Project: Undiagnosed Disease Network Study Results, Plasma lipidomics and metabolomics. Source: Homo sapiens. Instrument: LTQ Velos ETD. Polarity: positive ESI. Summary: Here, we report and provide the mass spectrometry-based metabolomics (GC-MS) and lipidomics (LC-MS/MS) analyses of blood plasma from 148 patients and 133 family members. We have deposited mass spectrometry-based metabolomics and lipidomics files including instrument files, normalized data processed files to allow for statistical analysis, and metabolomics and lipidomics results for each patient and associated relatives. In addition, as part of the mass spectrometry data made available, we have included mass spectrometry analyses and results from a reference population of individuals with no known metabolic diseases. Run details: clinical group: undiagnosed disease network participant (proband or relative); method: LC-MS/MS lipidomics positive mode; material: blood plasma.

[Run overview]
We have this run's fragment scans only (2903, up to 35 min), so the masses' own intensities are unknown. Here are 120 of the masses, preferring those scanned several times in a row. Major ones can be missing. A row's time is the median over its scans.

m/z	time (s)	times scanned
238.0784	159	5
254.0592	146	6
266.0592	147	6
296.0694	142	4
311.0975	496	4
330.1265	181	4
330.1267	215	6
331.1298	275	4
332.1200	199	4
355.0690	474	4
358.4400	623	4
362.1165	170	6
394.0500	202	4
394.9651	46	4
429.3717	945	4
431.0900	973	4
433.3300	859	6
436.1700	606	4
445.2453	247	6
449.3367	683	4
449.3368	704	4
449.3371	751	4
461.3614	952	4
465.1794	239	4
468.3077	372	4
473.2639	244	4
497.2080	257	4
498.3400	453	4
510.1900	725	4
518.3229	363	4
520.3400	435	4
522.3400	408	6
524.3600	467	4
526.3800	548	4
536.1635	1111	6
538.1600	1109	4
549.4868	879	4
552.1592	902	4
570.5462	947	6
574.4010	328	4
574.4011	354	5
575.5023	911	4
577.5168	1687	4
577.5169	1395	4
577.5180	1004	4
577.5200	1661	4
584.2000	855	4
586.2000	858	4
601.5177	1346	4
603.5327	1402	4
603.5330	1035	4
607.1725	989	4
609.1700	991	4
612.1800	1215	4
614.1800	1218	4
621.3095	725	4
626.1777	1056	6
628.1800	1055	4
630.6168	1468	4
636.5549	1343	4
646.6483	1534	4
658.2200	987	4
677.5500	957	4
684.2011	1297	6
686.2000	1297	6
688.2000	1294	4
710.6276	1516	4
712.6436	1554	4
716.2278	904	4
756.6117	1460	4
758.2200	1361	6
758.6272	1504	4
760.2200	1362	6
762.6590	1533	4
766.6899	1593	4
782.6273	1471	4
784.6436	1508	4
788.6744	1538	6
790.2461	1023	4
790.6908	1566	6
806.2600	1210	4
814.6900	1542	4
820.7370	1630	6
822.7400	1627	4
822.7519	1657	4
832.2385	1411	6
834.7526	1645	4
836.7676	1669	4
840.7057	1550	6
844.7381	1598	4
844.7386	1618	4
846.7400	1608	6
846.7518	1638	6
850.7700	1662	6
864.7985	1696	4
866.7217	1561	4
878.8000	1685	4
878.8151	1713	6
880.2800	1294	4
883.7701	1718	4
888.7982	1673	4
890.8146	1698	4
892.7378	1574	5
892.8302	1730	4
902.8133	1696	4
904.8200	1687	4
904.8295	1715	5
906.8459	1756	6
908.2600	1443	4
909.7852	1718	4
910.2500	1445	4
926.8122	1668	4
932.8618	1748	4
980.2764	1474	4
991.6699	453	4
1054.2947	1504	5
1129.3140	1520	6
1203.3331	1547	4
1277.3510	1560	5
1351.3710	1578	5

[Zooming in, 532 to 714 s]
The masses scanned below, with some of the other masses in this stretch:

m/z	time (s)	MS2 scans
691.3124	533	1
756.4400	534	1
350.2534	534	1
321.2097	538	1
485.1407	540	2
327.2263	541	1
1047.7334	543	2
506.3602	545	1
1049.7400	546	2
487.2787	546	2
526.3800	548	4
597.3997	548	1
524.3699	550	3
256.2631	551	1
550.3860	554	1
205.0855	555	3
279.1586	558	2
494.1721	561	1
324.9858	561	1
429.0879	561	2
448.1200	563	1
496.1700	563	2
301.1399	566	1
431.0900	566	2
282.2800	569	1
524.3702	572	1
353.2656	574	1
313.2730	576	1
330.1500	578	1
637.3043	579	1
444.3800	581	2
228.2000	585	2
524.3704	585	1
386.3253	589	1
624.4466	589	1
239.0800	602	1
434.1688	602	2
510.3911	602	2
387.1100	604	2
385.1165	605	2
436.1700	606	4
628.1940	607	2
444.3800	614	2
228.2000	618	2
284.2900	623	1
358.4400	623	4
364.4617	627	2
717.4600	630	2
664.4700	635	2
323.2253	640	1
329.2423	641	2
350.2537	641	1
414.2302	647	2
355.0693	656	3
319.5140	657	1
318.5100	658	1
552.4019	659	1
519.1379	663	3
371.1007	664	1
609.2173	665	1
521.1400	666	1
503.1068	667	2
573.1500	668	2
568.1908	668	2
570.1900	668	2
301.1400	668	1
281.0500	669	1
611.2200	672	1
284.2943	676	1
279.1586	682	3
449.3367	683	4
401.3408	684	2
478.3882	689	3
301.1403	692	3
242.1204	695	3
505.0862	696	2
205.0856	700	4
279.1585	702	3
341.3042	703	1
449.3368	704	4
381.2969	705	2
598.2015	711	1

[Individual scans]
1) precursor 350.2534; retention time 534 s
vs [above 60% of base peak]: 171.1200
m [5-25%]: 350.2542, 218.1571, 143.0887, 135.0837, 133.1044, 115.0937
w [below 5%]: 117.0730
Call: Ranked ion formulas (unconfirmed): C18H40NOS2+ 0.11. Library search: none.

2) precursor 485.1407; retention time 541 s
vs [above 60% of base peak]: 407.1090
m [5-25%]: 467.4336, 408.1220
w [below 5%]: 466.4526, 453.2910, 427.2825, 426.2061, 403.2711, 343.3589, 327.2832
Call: Tentative composition C23H26NaO10+. Estimated probability 0.66.

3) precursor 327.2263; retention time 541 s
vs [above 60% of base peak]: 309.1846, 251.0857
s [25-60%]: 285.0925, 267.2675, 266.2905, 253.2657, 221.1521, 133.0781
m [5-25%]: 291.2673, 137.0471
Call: No formula scored well. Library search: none.

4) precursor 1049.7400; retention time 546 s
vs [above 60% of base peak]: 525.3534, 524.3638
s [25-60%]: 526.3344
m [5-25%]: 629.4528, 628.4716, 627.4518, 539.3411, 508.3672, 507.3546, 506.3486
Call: Tentative composition C52H109N2O14P2+. What was isolated is the M+2 isotope of that ion.

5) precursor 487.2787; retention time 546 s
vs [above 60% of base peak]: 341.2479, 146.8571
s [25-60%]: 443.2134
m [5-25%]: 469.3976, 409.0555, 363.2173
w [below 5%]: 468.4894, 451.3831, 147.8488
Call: Tentative composition C23H45NaO7P+. This scan alone may not settle the call.

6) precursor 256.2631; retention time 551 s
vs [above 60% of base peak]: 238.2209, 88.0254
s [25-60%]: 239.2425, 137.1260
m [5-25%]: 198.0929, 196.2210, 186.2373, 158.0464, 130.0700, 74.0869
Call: Tentative composition C16H34NO+. Some main peaks are unassigned, so the spectrum may be mixed.

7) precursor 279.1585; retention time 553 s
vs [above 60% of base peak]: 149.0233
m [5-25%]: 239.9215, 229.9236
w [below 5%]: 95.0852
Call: [M+H]+ of C16H22O4; a weak lead is Dibutyl phthalate, CCCCOC(=O)c1ccccc1C(=O)OCCCC or something close to it. Estimated probability 0.51. Likely class: Benzene and substituted derivatives.

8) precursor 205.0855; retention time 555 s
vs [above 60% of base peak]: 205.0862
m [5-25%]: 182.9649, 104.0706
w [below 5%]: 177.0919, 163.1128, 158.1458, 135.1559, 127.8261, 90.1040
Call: Precursor loses CO to 177.0919. Tentative composition C12H13O3+. This scan alone may not settle the call.

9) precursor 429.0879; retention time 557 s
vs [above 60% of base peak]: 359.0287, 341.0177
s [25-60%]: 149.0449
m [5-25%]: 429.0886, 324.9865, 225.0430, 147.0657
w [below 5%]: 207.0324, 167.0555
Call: Reads as siloxane background ion. Estimated probability 0.95.

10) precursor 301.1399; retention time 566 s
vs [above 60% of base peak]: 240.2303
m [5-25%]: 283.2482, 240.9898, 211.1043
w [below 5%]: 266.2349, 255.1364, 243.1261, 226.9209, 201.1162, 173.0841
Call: Composition C16H22NaO4+; not identified further. Another ion of the same compound would help confirm this. Some main peaks are unassigned, so the spectrum may be mixed.

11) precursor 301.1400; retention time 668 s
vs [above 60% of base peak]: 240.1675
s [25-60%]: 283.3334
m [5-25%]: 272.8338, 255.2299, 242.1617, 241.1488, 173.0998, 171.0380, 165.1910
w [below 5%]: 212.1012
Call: Tentative composition C16H22NaO4+. This scan alone may not settle the call. Some main peaks are unassigned, so the spectrum may be mixed.

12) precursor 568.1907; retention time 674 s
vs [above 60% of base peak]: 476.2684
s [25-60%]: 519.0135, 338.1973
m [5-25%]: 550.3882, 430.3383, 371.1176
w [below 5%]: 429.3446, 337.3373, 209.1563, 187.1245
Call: Reads as siloxane background ion. This scan alone may not settle the call. Estimated probability 0.93.

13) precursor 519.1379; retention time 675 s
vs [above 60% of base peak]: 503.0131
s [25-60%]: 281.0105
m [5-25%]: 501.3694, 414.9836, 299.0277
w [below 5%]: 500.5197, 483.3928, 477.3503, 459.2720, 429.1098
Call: Reads as siloxane background ion. This scan alone may not settle the call. Estimated probability 0.93.

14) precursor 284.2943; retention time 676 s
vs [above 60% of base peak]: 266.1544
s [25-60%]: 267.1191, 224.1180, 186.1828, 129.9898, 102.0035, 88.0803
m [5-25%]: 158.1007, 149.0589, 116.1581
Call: Tentative composition C18H38NO+. Some main peaks are unassigned, so the spectrum may be mixed.

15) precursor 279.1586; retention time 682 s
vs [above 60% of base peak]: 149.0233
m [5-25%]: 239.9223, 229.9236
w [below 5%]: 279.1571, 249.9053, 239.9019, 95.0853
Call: C16H23O4+; most likely C16H22O4 as [M+H]+. No structure assigned. Estimated probability 0.92. Likely class: Benzene and substituted derivatives.

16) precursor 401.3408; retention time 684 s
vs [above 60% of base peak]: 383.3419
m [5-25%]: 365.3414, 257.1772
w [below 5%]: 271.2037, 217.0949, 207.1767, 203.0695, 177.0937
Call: Tentative composition C27H45O2+. Some main peaks are unassigned, so the spectrum may be mixed.

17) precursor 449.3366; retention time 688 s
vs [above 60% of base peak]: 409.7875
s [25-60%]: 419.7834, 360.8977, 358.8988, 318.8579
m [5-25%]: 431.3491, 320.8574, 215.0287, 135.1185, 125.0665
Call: Tentative composition C26H45N2O4+. This scan alone may not settle the call. Some main peaks are unassigned, so the spectrum may be mixed.

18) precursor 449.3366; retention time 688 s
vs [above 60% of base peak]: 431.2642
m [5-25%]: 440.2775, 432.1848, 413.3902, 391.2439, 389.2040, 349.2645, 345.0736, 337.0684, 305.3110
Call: Tentative composition C26H45N2O4+. This scan alone may not settle the call. Some main peaks are unassigned, so the spectrum may be mixed.

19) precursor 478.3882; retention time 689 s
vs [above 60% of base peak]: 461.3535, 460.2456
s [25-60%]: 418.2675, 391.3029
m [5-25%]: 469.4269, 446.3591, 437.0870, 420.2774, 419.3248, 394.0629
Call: Tentative composition C29H52NO4+. Some main peaks are unassigned, so the spectrum may be mixed.

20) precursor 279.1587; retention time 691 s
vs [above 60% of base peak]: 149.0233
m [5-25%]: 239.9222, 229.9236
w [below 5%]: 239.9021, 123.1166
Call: C16H23O4+; most likely C16H22O4 as [M+H]+. No structure assigned. Estimated probability 0.92. Likely class: Benzene and substituted derivatives.

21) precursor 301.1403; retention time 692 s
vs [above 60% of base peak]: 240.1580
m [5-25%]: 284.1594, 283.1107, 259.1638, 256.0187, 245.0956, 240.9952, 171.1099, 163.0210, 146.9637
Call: Composition C16H22NaO4+; not identified further. This scan alone may not settle the call. Some main peaks are unassigned, so the spectrum may be mixed.

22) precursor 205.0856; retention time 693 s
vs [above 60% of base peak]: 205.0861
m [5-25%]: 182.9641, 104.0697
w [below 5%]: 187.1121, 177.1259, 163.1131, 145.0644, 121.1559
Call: Precursor loses C2H4O2 to 145.0644. Tentative composition C12H13O3+. This scan alone may not settle the call.

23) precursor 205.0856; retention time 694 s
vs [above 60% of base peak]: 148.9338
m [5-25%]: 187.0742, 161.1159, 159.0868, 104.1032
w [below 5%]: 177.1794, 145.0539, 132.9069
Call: Precursor loses H2O to 187.0742. Tentative composition C12H13O3+. This scan alone may not settle the call. Some main peaks are unassigned, so the spectrum may be mixed.

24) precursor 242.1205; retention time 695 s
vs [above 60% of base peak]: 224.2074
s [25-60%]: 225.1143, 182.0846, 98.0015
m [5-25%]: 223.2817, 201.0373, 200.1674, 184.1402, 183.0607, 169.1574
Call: Tentative composition C12H20NO2S+. This scan alone may not settle the call. Some main peaks are unassigned, so the spectrum may be mixed.

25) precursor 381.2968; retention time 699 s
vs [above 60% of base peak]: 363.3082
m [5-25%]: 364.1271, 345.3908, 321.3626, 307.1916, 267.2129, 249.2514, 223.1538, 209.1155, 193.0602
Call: Tentative composition C21H42NaO4+. This scan alone may not settle the call. Some main peaks are unassigned, so the spectrum may be mixed.

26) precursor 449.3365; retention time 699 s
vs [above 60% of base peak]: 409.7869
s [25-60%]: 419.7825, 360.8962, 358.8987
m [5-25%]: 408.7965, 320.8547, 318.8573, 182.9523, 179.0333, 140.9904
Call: Tentative composition C26H45N2O4+. This scan alone may not settle the call. Some main peaks are unassigned, so the spectrum may be mixed.

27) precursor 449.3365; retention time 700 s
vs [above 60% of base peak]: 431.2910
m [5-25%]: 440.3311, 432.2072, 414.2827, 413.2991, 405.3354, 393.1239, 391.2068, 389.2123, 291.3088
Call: Tentative composition C26H45N2O4+. This scan alone may not settle the call. Some main peaks are unassigned, so the spectrum may be mixed.

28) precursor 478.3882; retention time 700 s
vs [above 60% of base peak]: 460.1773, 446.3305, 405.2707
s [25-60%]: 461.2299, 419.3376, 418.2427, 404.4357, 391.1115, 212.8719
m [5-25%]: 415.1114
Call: Tentative composition C29H52NO4+. Some main peaks are unassigned, so the spectrum may be mixed.

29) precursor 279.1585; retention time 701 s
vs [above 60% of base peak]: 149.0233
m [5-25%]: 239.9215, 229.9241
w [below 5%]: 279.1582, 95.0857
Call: C16H23O4+; most likely C16H22O4 as [M+H]+. No structure assigned. Estimated probability 0.92. Likely class: Benzene and substituted derivatives.

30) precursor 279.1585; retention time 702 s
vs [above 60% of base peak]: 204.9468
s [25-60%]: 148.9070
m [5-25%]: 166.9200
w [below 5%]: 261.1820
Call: Tentative composition C16H23O4+. Some main peaks are unassigned, so the spectrum may be mixed.

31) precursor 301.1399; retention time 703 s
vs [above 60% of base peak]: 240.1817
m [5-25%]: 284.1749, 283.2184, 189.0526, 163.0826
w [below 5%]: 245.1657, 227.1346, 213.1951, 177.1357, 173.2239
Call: Composition C16H22NaO4+; not identified further. Another ion of the same compound would help confirm this. Some main peaks are unassigned, so the spectrum may be mixed.

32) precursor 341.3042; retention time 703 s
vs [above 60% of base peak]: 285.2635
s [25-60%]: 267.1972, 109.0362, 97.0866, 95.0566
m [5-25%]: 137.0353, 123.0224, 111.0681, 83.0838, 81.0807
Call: Composition C21H41O3+; not identified further. This scan alone may not settle the call. Some main peaks are unassigned, so the spectrum may be mixed.

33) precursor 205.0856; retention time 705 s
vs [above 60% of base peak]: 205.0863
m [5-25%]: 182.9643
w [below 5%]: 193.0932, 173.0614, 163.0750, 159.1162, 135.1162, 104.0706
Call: Precursor loses C2H2O to 163.0750. Composition C12H13O3+; not identified further. This scan alone may not settle the call.

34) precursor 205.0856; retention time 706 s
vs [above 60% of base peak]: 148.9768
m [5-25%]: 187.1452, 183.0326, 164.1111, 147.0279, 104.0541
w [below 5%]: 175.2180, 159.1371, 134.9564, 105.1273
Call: Composition C12H13O3+; not identified further. This scan alone may not settle the call. Some main peaks are unassigned, so the spectrum may be mixed.

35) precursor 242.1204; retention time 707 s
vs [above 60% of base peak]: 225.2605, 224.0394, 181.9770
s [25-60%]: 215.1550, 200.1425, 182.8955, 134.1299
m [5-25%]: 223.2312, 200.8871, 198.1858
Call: Tentative composition C12H20NO2S+. This scan alone may not settle the call. Some main peaks are unassigned, so the spectrum may be mixed.

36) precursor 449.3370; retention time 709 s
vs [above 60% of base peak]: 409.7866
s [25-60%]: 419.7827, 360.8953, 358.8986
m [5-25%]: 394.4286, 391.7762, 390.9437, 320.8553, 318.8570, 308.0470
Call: Tentative composition C26H45N2O4+. This scan alone may not settle the call.

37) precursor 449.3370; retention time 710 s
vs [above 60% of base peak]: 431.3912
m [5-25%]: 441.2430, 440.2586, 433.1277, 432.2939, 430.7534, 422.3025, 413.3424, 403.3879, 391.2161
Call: Tentative composition C26H45N2O4+. This scan alone may not settle the call. Some main peaks are unassigned, so the spectrum may be mixed.

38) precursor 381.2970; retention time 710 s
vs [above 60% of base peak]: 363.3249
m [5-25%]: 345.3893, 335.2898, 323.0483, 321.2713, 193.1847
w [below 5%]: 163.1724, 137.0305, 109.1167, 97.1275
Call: Tentative composition C21H42NaO4+. This scan alone may not settle the call. Some main peaks are unassigned, so the spectrum may be mixed.

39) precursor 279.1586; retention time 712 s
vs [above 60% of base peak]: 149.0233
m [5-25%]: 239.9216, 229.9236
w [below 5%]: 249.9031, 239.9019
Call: Composition C16H23O4+; not identified further. This scan alone may not settle the call. Estimated probability 0.98.

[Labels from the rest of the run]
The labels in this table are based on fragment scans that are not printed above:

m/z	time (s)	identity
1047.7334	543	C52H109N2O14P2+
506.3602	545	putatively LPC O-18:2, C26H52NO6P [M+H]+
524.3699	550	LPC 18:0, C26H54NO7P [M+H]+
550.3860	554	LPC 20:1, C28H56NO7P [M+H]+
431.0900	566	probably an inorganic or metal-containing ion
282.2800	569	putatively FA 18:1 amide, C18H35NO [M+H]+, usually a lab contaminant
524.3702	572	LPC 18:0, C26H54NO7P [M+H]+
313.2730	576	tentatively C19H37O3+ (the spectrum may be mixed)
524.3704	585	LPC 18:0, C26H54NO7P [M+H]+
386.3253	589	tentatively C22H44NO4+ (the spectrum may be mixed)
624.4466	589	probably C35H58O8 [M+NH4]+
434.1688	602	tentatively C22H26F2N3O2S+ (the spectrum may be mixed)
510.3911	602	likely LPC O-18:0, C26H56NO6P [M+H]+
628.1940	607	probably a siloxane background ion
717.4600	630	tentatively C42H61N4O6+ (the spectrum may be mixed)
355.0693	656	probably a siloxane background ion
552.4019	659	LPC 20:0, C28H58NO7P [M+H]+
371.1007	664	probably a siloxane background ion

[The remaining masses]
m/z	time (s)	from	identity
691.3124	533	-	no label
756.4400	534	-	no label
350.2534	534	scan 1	no label
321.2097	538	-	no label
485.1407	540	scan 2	tentatively C23H26NaO10+
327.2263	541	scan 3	no label
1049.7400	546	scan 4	perhaps an isotope peak of C52H109N2O14P2+
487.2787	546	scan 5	tentatively C23H45NaO7P+
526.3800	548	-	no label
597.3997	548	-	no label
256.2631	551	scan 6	tentatively C16H34NO+ (the spectrum may be mixed)
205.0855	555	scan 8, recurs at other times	tentatively C12H13O3+ (perhaps background, or a peak's tail)
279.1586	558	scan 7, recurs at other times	tentatively Dibutyl phthalate or an isomer, C16H22O4 [M+H]+, usually a lab contaminant (perhaps background, or a peak's tail)
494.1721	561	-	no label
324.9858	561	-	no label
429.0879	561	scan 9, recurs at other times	probably a siloxane background ion (perhaps background, or a peak's tail)
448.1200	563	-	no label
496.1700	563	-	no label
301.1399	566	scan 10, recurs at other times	probably C16H22NaO4+ (the spectrum may be mixed) (perhaps background, or a peak's tail)
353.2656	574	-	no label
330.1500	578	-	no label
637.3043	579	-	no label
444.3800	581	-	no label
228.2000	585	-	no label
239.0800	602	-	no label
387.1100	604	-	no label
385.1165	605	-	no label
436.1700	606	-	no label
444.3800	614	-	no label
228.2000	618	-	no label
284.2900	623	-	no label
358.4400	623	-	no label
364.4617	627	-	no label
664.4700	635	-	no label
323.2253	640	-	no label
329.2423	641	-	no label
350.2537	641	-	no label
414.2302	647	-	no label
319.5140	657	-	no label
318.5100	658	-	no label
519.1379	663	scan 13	probably a siloxane background ion
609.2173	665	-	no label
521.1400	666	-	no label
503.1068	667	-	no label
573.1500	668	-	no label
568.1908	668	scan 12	probably a siloxane background ion
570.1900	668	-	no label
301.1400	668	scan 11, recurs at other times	tentatively C16H22NaO4+ (the spectrum may be mixed) (perhaps background, or a peak's tail)
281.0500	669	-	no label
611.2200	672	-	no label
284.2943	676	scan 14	tentatively C18H38NO+ (the spectrum may be mixed)
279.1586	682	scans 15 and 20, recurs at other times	probably C16H22O4 [M+H]+ (perhaps background, or a peak's tail)
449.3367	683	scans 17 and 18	tentatively C26H45N2O4+ (the spectrum may be mixed)
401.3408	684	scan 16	tentatively C27H45O2+ (the spectrum may be mixed)
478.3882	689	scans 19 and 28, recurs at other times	tentatively C29H52NO4+ (the spectrum may be mixed) (perhaps background, or a peak's tail)
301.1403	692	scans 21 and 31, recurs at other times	probably C16H22NaO4+ (the spectrum may be mixed) (perhaps background, or a peak's tail)
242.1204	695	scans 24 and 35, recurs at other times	tentatively C12H20NO2S+ (the spectrum may be mixed) (perhaps background, or a peak's tail)
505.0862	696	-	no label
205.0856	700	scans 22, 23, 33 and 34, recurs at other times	tentatively C12H13O3+ (perhaps background, or a peak's tail)
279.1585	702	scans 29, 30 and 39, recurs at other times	probably C16H22O4 [M+H]+ (perhaps background, or a peak's tail)
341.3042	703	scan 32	probably C21H41O3+ (the spectrum may be mixed)
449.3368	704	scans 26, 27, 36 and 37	tentatively C26H45N2O4+ (the spectrum may be mixed)
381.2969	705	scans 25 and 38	tentatively C21H42NaO4+ (the spectrum may be mixed)
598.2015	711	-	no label